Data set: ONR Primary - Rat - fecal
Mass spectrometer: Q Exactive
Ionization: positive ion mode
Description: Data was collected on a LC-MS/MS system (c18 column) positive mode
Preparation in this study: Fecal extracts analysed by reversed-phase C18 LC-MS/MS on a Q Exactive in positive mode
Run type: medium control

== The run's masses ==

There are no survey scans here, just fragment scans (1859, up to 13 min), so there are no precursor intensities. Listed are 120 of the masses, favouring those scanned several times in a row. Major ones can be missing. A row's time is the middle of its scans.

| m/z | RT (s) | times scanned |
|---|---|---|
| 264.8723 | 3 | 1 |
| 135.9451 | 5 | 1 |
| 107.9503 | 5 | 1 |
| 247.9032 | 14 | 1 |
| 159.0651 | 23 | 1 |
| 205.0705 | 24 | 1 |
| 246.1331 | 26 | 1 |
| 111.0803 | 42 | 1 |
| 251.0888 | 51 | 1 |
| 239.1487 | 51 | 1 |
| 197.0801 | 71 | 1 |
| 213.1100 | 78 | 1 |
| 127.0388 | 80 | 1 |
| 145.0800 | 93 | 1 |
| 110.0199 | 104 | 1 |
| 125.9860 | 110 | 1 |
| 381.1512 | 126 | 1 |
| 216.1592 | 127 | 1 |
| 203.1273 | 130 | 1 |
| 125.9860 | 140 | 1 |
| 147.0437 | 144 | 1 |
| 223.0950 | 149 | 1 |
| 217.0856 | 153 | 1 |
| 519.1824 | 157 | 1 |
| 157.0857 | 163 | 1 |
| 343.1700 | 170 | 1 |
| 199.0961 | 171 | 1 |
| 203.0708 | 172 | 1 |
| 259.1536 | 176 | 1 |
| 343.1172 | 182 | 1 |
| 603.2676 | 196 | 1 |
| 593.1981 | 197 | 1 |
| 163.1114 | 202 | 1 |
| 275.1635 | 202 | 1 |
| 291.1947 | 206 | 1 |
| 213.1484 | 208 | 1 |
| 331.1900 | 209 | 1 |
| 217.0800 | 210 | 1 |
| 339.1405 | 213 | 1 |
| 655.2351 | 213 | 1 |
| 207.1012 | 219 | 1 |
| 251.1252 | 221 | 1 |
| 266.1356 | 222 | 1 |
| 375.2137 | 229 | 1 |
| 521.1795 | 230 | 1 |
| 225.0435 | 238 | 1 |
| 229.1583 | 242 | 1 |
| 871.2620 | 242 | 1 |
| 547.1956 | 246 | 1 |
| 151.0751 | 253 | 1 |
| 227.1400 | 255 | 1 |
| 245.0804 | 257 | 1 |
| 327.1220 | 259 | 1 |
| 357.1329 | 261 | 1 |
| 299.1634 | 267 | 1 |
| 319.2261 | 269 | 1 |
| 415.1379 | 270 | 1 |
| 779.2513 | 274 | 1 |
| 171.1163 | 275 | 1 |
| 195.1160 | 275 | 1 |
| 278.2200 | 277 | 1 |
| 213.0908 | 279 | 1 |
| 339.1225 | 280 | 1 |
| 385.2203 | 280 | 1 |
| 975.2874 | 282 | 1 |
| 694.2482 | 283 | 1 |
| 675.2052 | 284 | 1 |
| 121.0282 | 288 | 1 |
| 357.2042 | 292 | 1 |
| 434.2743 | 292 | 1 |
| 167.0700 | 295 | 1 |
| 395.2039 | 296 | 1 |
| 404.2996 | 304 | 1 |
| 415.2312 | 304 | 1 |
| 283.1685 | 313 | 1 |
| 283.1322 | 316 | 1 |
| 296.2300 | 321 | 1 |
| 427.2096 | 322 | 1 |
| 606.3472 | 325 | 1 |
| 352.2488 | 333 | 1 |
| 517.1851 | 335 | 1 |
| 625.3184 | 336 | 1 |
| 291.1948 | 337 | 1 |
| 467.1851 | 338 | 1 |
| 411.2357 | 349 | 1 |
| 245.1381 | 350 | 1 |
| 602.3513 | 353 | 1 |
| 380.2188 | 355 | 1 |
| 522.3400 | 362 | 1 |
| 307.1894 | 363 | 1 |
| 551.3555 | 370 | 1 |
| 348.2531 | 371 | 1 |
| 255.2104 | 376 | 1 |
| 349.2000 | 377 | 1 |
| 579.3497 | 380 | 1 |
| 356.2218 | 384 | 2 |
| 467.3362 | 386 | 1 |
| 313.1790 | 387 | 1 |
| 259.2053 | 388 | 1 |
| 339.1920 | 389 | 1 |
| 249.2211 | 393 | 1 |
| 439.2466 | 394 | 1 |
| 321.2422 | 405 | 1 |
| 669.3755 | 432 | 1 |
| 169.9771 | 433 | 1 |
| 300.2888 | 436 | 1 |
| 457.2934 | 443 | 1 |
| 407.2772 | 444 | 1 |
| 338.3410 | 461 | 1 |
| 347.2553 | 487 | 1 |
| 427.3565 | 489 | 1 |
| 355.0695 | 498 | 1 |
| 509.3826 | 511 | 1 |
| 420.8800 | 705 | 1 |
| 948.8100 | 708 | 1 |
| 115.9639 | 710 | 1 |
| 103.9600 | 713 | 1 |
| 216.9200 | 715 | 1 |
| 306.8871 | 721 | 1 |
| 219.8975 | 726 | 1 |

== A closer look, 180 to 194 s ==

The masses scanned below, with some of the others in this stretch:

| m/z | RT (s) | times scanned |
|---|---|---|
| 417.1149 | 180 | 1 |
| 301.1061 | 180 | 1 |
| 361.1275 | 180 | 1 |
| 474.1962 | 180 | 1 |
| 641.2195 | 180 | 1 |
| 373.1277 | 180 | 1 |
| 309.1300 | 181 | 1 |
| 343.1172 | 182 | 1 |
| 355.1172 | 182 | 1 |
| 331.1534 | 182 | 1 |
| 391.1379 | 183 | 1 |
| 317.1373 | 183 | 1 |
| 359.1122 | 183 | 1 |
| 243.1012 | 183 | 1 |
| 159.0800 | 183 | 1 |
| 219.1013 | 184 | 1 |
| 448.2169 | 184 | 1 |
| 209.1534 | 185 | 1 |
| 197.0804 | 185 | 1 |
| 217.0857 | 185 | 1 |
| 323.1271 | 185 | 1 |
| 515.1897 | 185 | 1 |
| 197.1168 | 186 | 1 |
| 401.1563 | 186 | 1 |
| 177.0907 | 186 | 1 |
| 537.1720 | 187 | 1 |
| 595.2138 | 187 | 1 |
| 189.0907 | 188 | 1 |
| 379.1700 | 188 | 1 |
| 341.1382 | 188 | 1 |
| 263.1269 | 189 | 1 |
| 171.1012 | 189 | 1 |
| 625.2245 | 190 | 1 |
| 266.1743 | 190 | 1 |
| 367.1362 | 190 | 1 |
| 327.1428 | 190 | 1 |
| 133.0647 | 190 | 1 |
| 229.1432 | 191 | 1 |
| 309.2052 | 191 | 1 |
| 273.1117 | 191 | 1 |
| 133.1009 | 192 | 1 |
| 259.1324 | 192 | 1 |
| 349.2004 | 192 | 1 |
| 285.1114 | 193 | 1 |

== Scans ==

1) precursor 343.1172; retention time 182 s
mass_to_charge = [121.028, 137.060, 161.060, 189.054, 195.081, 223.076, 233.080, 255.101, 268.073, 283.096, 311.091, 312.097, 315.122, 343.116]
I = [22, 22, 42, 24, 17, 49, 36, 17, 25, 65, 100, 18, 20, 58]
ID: Ion formula C19H19O6+; adduct and structure open.
Peak assignments:
- 121.028 C7H5O2+
- 137.060 C8H9O2+
- 161.060 C10H9O2+
- 189.054 C11H9O3+
- 195.081 C14H11O+
- 223.076 C15H11O2+
- 233.080 C13H13O4+
- 255.101 C16H15O3+
- 268.073 C16H12O4+•
- 283.096 C17H15O4+
- 311.091 C18H15O5+
- 315.122 C18H19O5+
- 343.116 C19H19O6+ (precursor)

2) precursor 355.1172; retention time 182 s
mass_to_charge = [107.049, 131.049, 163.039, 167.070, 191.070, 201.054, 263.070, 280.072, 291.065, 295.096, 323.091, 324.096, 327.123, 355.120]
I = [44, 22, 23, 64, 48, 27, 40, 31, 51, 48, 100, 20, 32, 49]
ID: Ion formula C20H19O6+; adduct and structure open.
Peak assignments:
- 107.049 C7H7O+
- 131.049 C9H7O+
- 163.039 C9H7O3+
- 167.070 C9H11O3+
- 191.070 C11H11O3+
- 201.054 C12H9O3+
- 263.070 C17H11O3+
- 280.072 C17H12O4+•
- 291.065 C18H11O4+
- 295.096 C18H15O4+
- 323.091 C19H15O5+
- 327.123 C19H19O5+
- 355.120 C20H19O6+ (precursor)

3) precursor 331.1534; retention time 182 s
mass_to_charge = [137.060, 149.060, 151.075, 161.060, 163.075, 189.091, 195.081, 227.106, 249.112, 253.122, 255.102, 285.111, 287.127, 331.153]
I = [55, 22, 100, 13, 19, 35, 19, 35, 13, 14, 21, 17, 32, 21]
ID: Ion formula C19H23O5+; adduct and structure open.
Peak assignments:
- 137.060 C8H9O2+
- 149.060 C9H9O2+
- 151.075 C9H11O2+
- 161.060 C10H9O2+
- 163.075 C10H11O2+
- 189.091 C12H13O2+
- 195.081 C14H11O+
- 227.106 C15H15O2+
- 249.112 C14H17O4+
- 253.122 C17H17O2+
- 255.102 C16H15O3+
- 285.111 C17H17O4+
- 287.127 C17H19O4+
- 331.153 C19H23O5+ (precursor)

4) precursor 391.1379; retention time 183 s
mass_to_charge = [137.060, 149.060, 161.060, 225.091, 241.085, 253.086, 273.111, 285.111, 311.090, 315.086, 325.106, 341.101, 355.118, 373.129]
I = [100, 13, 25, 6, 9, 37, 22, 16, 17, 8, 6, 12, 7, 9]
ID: Ion C20H23O8+, likely [M+H]+ of C20H22O8; structure open.
Peak assignments:
- 137.060 C8H9O2+
- 149.060 C9H9O2+
- 161.060 C10H9O2+
- 225.091 C15H13O2+
- 241.085 C15H13O3+
- 253.086 C16H13O3+
- 273.111 C16H17O4+
- 285.111 C17H17O4+
- 315.086 C17H15O6+
- 341.101 C19H17O6+
- 355.118 C20H19O6+
- 373.129 C20H21O7+
Structure candidates for C20H22O8 [M+H]+, most likely first:
- COc1cc(C2Oc3c(OC)cc(C(=O)C(O)CO)cc3C2CO)ccc1O, p=14%
- something else, p=86%

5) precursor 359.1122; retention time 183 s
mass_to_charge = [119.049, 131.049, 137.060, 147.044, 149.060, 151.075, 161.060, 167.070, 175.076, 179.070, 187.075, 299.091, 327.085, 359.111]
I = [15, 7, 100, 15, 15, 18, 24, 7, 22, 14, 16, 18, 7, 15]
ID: Best ion formula, uncertain: C19H19O7+.
Peak assignments:
- 119.049 C8H7O+
- 131.049 C9H7O+
- 137.060 C8H9O2+
- 147.044 C9H7O2+
- 149.060 C9H9O2+
- 151.075 C9H11O2+
- 161.060 C10H9O2+
- 167.070 C9H11O3+
- 175.076 C11H11O2+
- 179.070 C10H11O3+
- 187.075 C12H11O2+
- 299.091 C17H15O5+
- 327.085 C18H15O6+
- 359.111 C19H19O7+ (precursor)

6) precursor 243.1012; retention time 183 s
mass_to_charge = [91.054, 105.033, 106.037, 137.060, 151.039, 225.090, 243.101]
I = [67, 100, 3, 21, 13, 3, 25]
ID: Ion formula C15H15O3+; adduct and structure open.
Peak assignments:
- 91.054 C7H7+
- 105.033 C7H5O+
- 137.060 C8H9O2+
- 151.039 C8H7O3+
- 243.101 C15H15O3+ (precursor)

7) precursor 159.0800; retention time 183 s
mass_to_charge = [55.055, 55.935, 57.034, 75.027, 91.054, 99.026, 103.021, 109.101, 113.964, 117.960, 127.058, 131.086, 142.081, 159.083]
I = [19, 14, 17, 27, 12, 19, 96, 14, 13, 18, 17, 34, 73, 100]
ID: Precursor loses CO to 131.086. Fragments with one fitting formula: 131.086 C10H11+, 109.101 C8H13+, 91.054 C7H7+, 57.034 C3H5O+, 55.055 C4H7+.

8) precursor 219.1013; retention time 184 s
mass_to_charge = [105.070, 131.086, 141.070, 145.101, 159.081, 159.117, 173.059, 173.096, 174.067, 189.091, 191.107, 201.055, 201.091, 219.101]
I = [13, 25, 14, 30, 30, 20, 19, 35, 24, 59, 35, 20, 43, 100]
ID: Ion formula C13H15O3+; adduct and structure open. May be an in-source fragment.
Peak assignments:
- 105.070 C8H9+
- 131.086 C10H11+
- 141.070 C11H9+
- 145.101 C11H13+
- 159.081 C11H11O+
- 173.059 C11H9O2+
- 173.096 C12H13O+
- 174.067 C11H10O2+•
- 189.091 C12H13O2+
- 191.107 C12H15O2+
- 201.091 C13H13O2+
- 219.101 C13H15O3+ (precursor)

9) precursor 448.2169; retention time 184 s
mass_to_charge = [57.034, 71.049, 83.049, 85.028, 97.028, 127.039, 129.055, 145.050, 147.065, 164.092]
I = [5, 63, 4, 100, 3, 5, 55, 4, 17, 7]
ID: Tentatively CC1OC(OC2C(O)C(CO)OC(OCCc3ccccc3)C2O)C(O)C(O)C1O or a related isomer (C20H30O10, [M+NH4]+).
Peak assignments:
- 57.034 C3H5O+
- 71.049 C4H7O+
- 83.049 C5H7O+
- 85.028 C4H5O2+
- 127.039 C6H7O3+
- 129.055 C6H9O3+
- 145.050 C6H9O4+
- 147.065 C6H11O4+
- 164.092 C6H14NO4+

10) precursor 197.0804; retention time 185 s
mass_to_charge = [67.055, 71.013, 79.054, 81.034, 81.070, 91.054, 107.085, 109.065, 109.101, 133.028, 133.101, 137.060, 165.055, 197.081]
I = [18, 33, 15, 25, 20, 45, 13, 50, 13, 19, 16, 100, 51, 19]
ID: Ion formula C10H13O4+; adduct and structure open.
Peak assignments:
- 67.055 C5H7+
- 71.013 C3H3O2+
- 79.054 C6H7+
- 81.034 C5H5O+
- 81.070 C6H9+
- 91.054 C7H7+
- 107.085 C8H11+
- 109.065 C7H9O+
- 109.101 C8H13+
- 133.028 C8H5O2+
- 137.060 C8H9O2+
- 165.055 C9H9O3+
- 197.081 C10H13O4+ (precursor)

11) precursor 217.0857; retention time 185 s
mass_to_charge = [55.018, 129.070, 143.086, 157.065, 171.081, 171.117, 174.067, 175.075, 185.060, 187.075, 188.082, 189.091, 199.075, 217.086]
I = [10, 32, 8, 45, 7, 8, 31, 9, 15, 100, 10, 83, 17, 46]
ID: Ion formula C13H13O3+; adduct and structure open.
Peak assignments:
- 55.018 C3H3O+
- 129.070 C10H9+
- 143.086 C11H11+
- 157.065 C11H9O+
- 171.081 C12H11O+
- 174.067 C11H10O2+•
- 175.075 C11H11O2+
- 185.060 C12H9O2+
- 187.075 C12H11O2+
- 189.091 C12H13O2+
- 199.075 C13H11O2+
- 217.086 C13H13O3+ (precursor)

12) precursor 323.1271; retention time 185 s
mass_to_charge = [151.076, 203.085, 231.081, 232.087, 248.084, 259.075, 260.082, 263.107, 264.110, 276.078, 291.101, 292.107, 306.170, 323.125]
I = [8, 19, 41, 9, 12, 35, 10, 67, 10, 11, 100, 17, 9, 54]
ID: Precursor loses CH4O to 291.101, C2H4O2 to 263.107. Ranked ion formulas (unconfirmed): C20H19O4+ 0.88. If right, neutral C20H18O4, [M+H]+. If C20H19O4+: fragment formulas: 291.101 C19H15O3+, 263.107 C18H15O2+, 259.075 C18H11O2+, 231.081 C17H11O+, 203.085 C16H11+, 151.076 C9H11O2+.

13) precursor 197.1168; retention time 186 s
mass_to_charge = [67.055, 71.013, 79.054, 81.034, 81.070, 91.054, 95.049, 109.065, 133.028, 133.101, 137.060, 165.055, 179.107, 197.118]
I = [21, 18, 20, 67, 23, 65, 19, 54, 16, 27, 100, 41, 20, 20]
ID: Ion formula C11H17O3+; adduct and structure open.
Peak assignments:
- 67.055 C5H7+
- 71.013 C3H3O2+
- 79.054 C6H7+
- 81.034 C5H5O+
- 81.070 C6H9+
- 91.054 C7H7+
- 95.049 C6H7O+
- 109.065 C7H9O+
- 133.101 C10H13+
- 137.060 C8H9O2+
- 179.107 C11H15O2+
- 197.118 C11H17O3+ (precursor)

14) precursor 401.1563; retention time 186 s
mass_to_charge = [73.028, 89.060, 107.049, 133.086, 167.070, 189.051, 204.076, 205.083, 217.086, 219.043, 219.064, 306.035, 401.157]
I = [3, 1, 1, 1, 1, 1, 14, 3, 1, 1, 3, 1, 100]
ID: Ion C20H26NaO7+, likely [M+Na]+ of C20H26O7; structure open.
Peak assignments:
- 73.028 C3H5O2+
- 89.060 C4H9O2+
- 107.049 C7H7O+
- 133.086 C6H13O3+
- 167.070 C9H11O3+
- 204.076 C10H13NaO3+•
- 205.083 C10H14NaO3+
- 219.064 C10H12NaO4+
- 401.157 C20H26NaO7+ (precursor)
Structure candidates for C20H26O7 [M+Na]+, most likely first:
- 4,7,9,9'-Tetrahydroxy-3,3'-dimethoxy-8-O-4'-neolignan, COc1cc(C(O)C(CO)Oc2ccc(CCCO)cc2OC)ccc1O, p=48%
- something else, p=52%

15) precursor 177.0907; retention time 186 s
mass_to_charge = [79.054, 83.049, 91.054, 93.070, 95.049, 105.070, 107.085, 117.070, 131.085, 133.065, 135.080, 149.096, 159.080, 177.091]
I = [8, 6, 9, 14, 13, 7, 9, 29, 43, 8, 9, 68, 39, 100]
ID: Ion formula C11H13O2+; adduct and structure open.
Peak assignments:
- 79.054 C6H7+
- 83.049 C5H7O+
- 91.054 C7H7+
- 93.070 C7H9+
- 95.049 C6H7O+
- 105.070 C8H9+
- 107.085 C8H11+
- 117.070 C9H9+
- 131.085 C10H11+
- 133.065 C9H9O+
- 135.080 C9H11O+
- 149.096 C10H13O+
- 159.080 C11H11O+
- 177.091 C11H13O2+ (precursor)

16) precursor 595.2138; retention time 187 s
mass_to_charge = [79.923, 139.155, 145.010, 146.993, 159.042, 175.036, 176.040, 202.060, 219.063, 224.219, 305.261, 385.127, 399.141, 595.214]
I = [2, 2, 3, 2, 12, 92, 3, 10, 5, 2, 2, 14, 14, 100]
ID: Ion C30H36NaO11+, likely [M+Na]+ of C30H36O11; structure open.
Peak assignments:
- 159.042 C8H8NaO2+
- 175.036 C8H8NaO3+
- 202.060 C10H11NaO3+•
- 219.063 C10H12NaO4+
- 399.141 C20H24NaO7+
- 595.214 C30H36NaO11+ (precursor)
Structure candidates for C30H36O11 [M+Na]+, most likely first:
- COc1cc(C(O)C(CO)Oc2ccc(C(O)C(CO)Oc3ccc(C=CCO)cc3OC)cc2OC)ccc1O (in silico), p=13%
- COc1cc(C(O)C(CO)Oc2c(OC)cc(C3Oc4c(O)cc(CCCO)cc4C3CO)cc2OC)ccc1O (in silico), p=6%
- COc1cc(C(O)C(CO)Oc2ccc(C3OC(c4ccc(O)c(OC)c4)C(CO)C3CO)cc2OC)ccc1O, p=3%
- COc1ccc(C(O)C(CO)Oc2c(OC)cc(C3Oc4c(O)cc(CCCO)cc4C3CO)cc2OC)cc1O, p=3%
- something else, p=75%

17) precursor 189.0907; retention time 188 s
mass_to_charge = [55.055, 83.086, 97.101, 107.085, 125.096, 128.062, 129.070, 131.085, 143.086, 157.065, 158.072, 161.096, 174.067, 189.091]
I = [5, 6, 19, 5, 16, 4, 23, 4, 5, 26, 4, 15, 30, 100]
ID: Ion formula C12H13O2+; adduct and structure open.
Peak assignments:
- 55.055 C4H7+
- 107.085 C8H11+
- 128.062 C10H8+•
- 129.070 C10H9+
- 131.085 C10H11+
- 143.086 C11H11+
- 157.065 C11H9O+
- 158.072 C11H10O+•
- 161.096 C11H13O+
- 174.067 C11H10O2+•
- 189.091 C12H13O2+ (precursor)

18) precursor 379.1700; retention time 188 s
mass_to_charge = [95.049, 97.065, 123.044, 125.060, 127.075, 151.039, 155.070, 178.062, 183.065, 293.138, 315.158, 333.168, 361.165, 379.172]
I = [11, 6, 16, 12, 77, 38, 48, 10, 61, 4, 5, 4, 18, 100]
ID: Fragments with one fitting formula: 155.070 C8H11O3+, 127.075 C7H11O2+, 125.060 C7H9O2+, 123.044 C7H7O2+, 97.065 C6H9O+, 95.049 C6H7O+.

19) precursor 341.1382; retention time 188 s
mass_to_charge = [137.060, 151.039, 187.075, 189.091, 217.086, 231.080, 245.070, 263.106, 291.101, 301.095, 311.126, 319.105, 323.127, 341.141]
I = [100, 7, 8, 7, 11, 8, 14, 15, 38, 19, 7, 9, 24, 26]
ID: Ion formula C20H21O5+; adduct and structure open.
Peak assignments:
- 137.060 C8H9O2+
- 151.039 C8H7O3+
- 187.075 C12H11O2+
- 189.091 C12H13O2+
- 217.086 C13H13O3+
- 231.080 C17H11O+
- 263.106 C18H15O2+
- 291.101 C19H15O3+
- 341.141 C20H21O5+ (precursor)

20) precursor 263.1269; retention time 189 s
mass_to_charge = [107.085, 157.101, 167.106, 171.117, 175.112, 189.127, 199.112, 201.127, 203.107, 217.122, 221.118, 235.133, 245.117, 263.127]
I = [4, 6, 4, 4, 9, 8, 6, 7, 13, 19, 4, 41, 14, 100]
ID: Level 3: related to the [M+H]+ ion of Terrecyclic Acid, C=C1C(=O)CC2C3CCC(C(=O)O)C12CC3(C)C, with +O -H2 (+13.9793 Da). (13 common, 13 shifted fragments) Likely C15H18O4, observed as [M+H]+. The scaffold is a hypothesis.
Peak assignments:
- 107.085 C8H11+
- 157.101 C12H13+
- 171.117 C13H15+
- 175.112 C12H15O+
- 189.127 C13H17O+
- 199.112 C14H15O+
- 201.127 C14H17O+
- 203.107 C13H15O2+
- 217.122 C14H17O2+
- 221.118 C13H17O3+
- 235.133 C14H19O3+
- 245.117 C15H17O3+
- 263.127 C15H19O4+ (precursor)

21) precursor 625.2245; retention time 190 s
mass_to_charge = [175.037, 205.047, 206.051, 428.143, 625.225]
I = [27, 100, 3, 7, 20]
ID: Ion C31H38NaO12+, likely [M+Na]+ of C31H38O12; structure open.
Peak assignments:
- 175.037 C8H8NaO3+
- 205.047 C9H10NaO4+
- 625.225 C31H38NaO12+ (precursor)

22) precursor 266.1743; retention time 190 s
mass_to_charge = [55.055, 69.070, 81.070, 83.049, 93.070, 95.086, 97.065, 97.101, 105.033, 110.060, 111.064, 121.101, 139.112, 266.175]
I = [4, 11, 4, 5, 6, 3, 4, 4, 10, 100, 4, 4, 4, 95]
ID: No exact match. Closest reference: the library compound, O=C(CCCCCCCCCO)Nc1ccc(O)cc1 ([M+H]+ 280.1907), shifted by -14.0157 (-CH2). 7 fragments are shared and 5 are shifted. Likely C15H23NO3, observed as [M+H]+. Reads as one CH2 fewer (demethylated form or lower homolog). The formula is firmer than the structure.
Peak assignments:
- 55.055 C4H7+
- 69.070 C5H9+
- 81.070 C6H9+
- 83.049 C5H7O+
- 93.070 C7H9+
- 95.086 C7H11+
- 97.065 C6H9O+
- 110.060 C6H8NO+
- 121.101 C9H13+
- 139.112 C9H15O+
- 266.175 C15H24NO3+ (precursor)

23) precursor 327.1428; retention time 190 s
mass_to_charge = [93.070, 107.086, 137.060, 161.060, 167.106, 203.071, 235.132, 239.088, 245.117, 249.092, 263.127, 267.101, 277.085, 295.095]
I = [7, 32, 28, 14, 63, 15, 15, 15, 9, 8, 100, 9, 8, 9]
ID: Best ion formula, uncertain: C16H23O7+.
Peak assignments:
- 93.070 C7H9+
- 107.086 C8H11+
- 137.060 C8H9O2+
- 161.060 C10H9O2+
- 167.106 C10H15O2+
- 235.132 C14H19O3+
- 245.117 C15H17O3+
- 263.127 C15H19O4+

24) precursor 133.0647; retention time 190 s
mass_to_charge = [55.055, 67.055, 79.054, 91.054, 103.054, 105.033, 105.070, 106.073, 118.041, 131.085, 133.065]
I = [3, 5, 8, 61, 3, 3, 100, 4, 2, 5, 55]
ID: Ion formula C9H9O+; adduct and structure open.
Peak assignments:
- 67.055 C5H7+
- 79.054 C6H7+
- 91.054 C7H7+
- 105.070 C8H9+
- 133.065 C9H9O+ (precursor)

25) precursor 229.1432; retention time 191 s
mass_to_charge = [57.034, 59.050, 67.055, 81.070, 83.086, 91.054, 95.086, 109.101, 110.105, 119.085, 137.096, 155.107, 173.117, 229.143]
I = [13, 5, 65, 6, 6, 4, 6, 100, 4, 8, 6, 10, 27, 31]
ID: Ion C12H21O4+, likely [M+H]+ of C12H20O4; structure open.
Peak assignments:
- 57.034 C3H5O+
- 59.050 C3H7O+
- 67.055 C5H7+
- 81.070 C6H9+
- 83.086 C6H11+
- 91.054 C7H7+
- 95.086 C7H11+
- 109.101 C8H13+
- 119.085 C9H11+
- 137.096 C9H13O+
- 155.107 C9H15O2+
- 173.117 C9H17O3+
- 229.143 C12H21O4+ (precursor)

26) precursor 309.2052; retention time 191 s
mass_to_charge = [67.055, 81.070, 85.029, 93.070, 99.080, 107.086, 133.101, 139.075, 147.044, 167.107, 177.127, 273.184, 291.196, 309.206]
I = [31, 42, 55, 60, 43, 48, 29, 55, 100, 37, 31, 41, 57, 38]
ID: Ion formula C18H29O4+; adduct and structure open.
Peak assignments:
- 67.055 C5H7+
- 81.070 C6H9+
- 85.029 C4H5O2+
- 93.070 C7H9+
- 99.080 C6H11O+
- 107.086 C8H11+
- 133.101 C10H13+
- 139.075 C8H11O2+
- 147.044 C9H7O2+
- 167.107 C10H15O2+
- 177.127 C12H17O+
- 291.196 C18H27O3+
- 309.206 C18H29O4+ (precursor)

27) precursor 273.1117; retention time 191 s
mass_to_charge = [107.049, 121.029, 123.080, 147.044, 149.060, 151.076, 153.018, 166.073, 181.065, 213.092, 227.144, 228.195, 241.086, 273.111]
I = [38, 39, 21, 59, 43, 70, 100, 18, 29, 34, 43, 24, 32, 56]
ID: Ion C16H17O4+, likely [M+H]+ of C16H16O4; structure open.
Peak assignments:
- 107.049 C7H7O+
- 121.029 C7H5O2+
- 123.080 C8H11O+
- 147.044 C9H7O2+
- 149.060 C9H9O2+
- 151.076 C9H11O2+
- 153.018 C7H5O4+
- 181.065 C13H9O+
- 213.092 C14H13O2+
- 241.086 C15H13O3+
- 273.111 C16H17O4+ (precursor)

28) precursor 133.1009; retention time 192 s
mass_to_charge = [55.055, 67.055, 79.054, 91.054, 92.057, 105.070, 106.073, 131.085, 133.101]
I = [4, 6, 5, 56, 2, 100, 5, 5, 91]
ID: Ion formula C10H13+; adduct and structure open.
Peak assignments:
- 67.055 C5H7+
- 79.054 C6H7+
- 91.054 C7H7+
- 105.070 C8H9+
- 133.101 C10H13+ (precursor)

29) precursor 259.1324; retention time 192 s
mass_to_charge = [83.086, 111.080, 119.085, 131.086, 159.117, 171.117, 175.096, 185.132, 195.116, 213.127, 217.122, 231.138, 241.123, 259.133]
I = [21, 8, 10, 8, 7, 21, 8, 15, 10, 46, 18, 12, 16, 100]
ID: Ion formula C16H19O3+; adduct and structure open.
Peak assignments:
- 83.086 C6H11+
- 111.080 C7H11O+
- 119.085 C9H11+
- 131.086 C10H11+
- 159.117 C12H15+
- 171.117 C13H15+
- 185.132 C14H17+
- 195.116 C15H15+
- 213.127 C15H17O+
- 217.122 C14H17O2+
- 231.138 C15H19O2+
- 241.123 C16H17O2+
- 259.133 C16H19O3+ (precursor)

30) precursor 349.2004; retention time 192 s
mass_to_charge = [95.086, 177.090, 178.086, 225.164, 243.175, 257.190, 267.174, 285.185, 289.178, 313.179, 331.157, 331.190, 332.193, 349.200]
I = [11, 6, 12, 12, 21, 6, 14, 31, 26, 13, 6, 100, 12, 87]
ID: Ion formula C20H29O5+; adduct and structure open.
Peak assignments:
- 95.086 C7H11+
- 177.090 C11H13O2+
- 225.164 C17H21+
- 243.175 C17H23O+
- 257.190 C18H25O+
- 267.174 C19H23O+
- 285.185 C19H25O2+
- 331.190 C20H27O4+
- 349.200 C20H29O5+ (precursor)

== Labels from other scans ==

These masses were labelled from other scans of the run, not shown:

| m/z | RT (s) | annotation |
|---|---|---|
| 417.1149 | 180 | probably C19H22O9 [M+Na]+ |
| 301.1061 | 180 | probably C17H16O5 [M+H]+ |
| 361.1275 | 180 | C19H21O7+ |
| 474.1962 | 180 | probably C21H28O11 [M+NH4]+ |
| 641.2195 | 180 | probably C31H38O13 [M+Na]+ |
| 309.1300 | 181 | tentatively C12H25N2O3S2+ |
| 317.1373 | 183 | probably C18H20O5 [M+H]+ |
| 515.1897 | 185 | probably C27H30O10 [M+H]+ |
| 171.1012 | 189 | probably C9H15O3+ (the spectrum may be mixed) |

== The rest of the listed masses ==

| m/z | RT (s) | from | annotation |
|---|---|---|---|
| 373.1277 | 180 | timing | probably [M+H-H2O]+ of the molecule that gives 391.1379 (C20H22O8) |
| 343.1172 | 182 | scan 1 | C19H19O6+ |
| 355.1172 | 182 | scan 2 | C20H19O6+ |
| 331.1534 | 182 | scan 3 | C19H23O5+ |
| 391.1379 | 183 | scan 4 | probably C20H22O8 [M+H]+ |
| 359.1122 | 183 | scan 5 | tentatively C19H19O7+ |
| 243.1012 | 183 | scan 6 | C15H15O3+ |
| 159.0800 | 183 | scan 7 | not assigned |
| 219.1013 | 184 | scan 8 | C13H15O3+ |
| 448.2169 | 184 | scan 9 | tentatively CC1OC(OC2C(O)C(CO)OC(OCCc3ccccc3)C2O)C(O)C(O)C1O or an isomer, C20H30O10 [M+NH4]+ |
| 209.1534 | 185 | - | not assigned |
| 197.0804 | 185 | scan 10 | C10H13O4+ |
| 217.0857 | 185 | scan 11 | C13H13O3+ |
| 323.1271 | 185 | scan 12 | not assigned |
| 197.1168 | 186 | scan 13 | C11H17O3+ |
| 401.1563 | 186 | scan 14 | probably C20H26O7 [M+Na]+ |
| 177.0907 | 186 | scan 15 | C11H13O2+ |
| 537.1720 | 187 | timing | probably [M+Na]+ of the molecule that gives 515.1897 (C27H30O10) |
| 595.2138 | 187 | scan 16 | probably C30H36O11 [M+Na]+ |
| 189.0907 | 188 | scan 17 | C12H13O2+ |
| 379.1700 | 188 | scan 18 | not assigned |
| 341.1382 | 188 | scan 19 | C20H21O5+ |
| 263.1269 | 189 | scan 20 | probably C15H18O4 [M+H]+ |
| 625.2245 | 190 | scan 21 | probably C31H38O12 [M+Na]+ |
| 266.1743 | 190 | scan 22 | probably C15H23NO3 [M+H]+ |
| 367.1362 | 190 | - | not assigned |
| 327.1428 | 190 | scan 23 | tentatively C16H23O7+ |
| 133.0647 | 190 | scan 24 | C9H9O+ |
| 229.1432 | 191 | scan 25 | probably C12H20O4 [M+H]+ |
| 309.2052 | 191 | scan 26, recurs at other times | C18H29O4+ (perhaps background, or a peak's tail) |
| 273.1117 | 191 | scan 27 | probably C16H16O4 [M+H]+ |
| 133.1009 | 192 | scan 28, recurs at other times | C10H13+ (perhaps background, or a peak's tail) |
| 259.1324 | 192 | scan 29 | C16H19O3+ |
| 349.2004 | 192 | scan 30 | C20H29O5+ |
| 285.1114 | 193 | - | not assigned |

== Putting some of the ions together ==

- At 183 s, 2 masses probably come from one molecule, C20H22O8: 391.1379 [M+H]+ and 373.1277 [M+H-H2O]+.
- At 185 s, 2 masses probably come from one molecule, C27H30O10: 515.1897 [M+H]+ and 537.1720 [M+Na]+.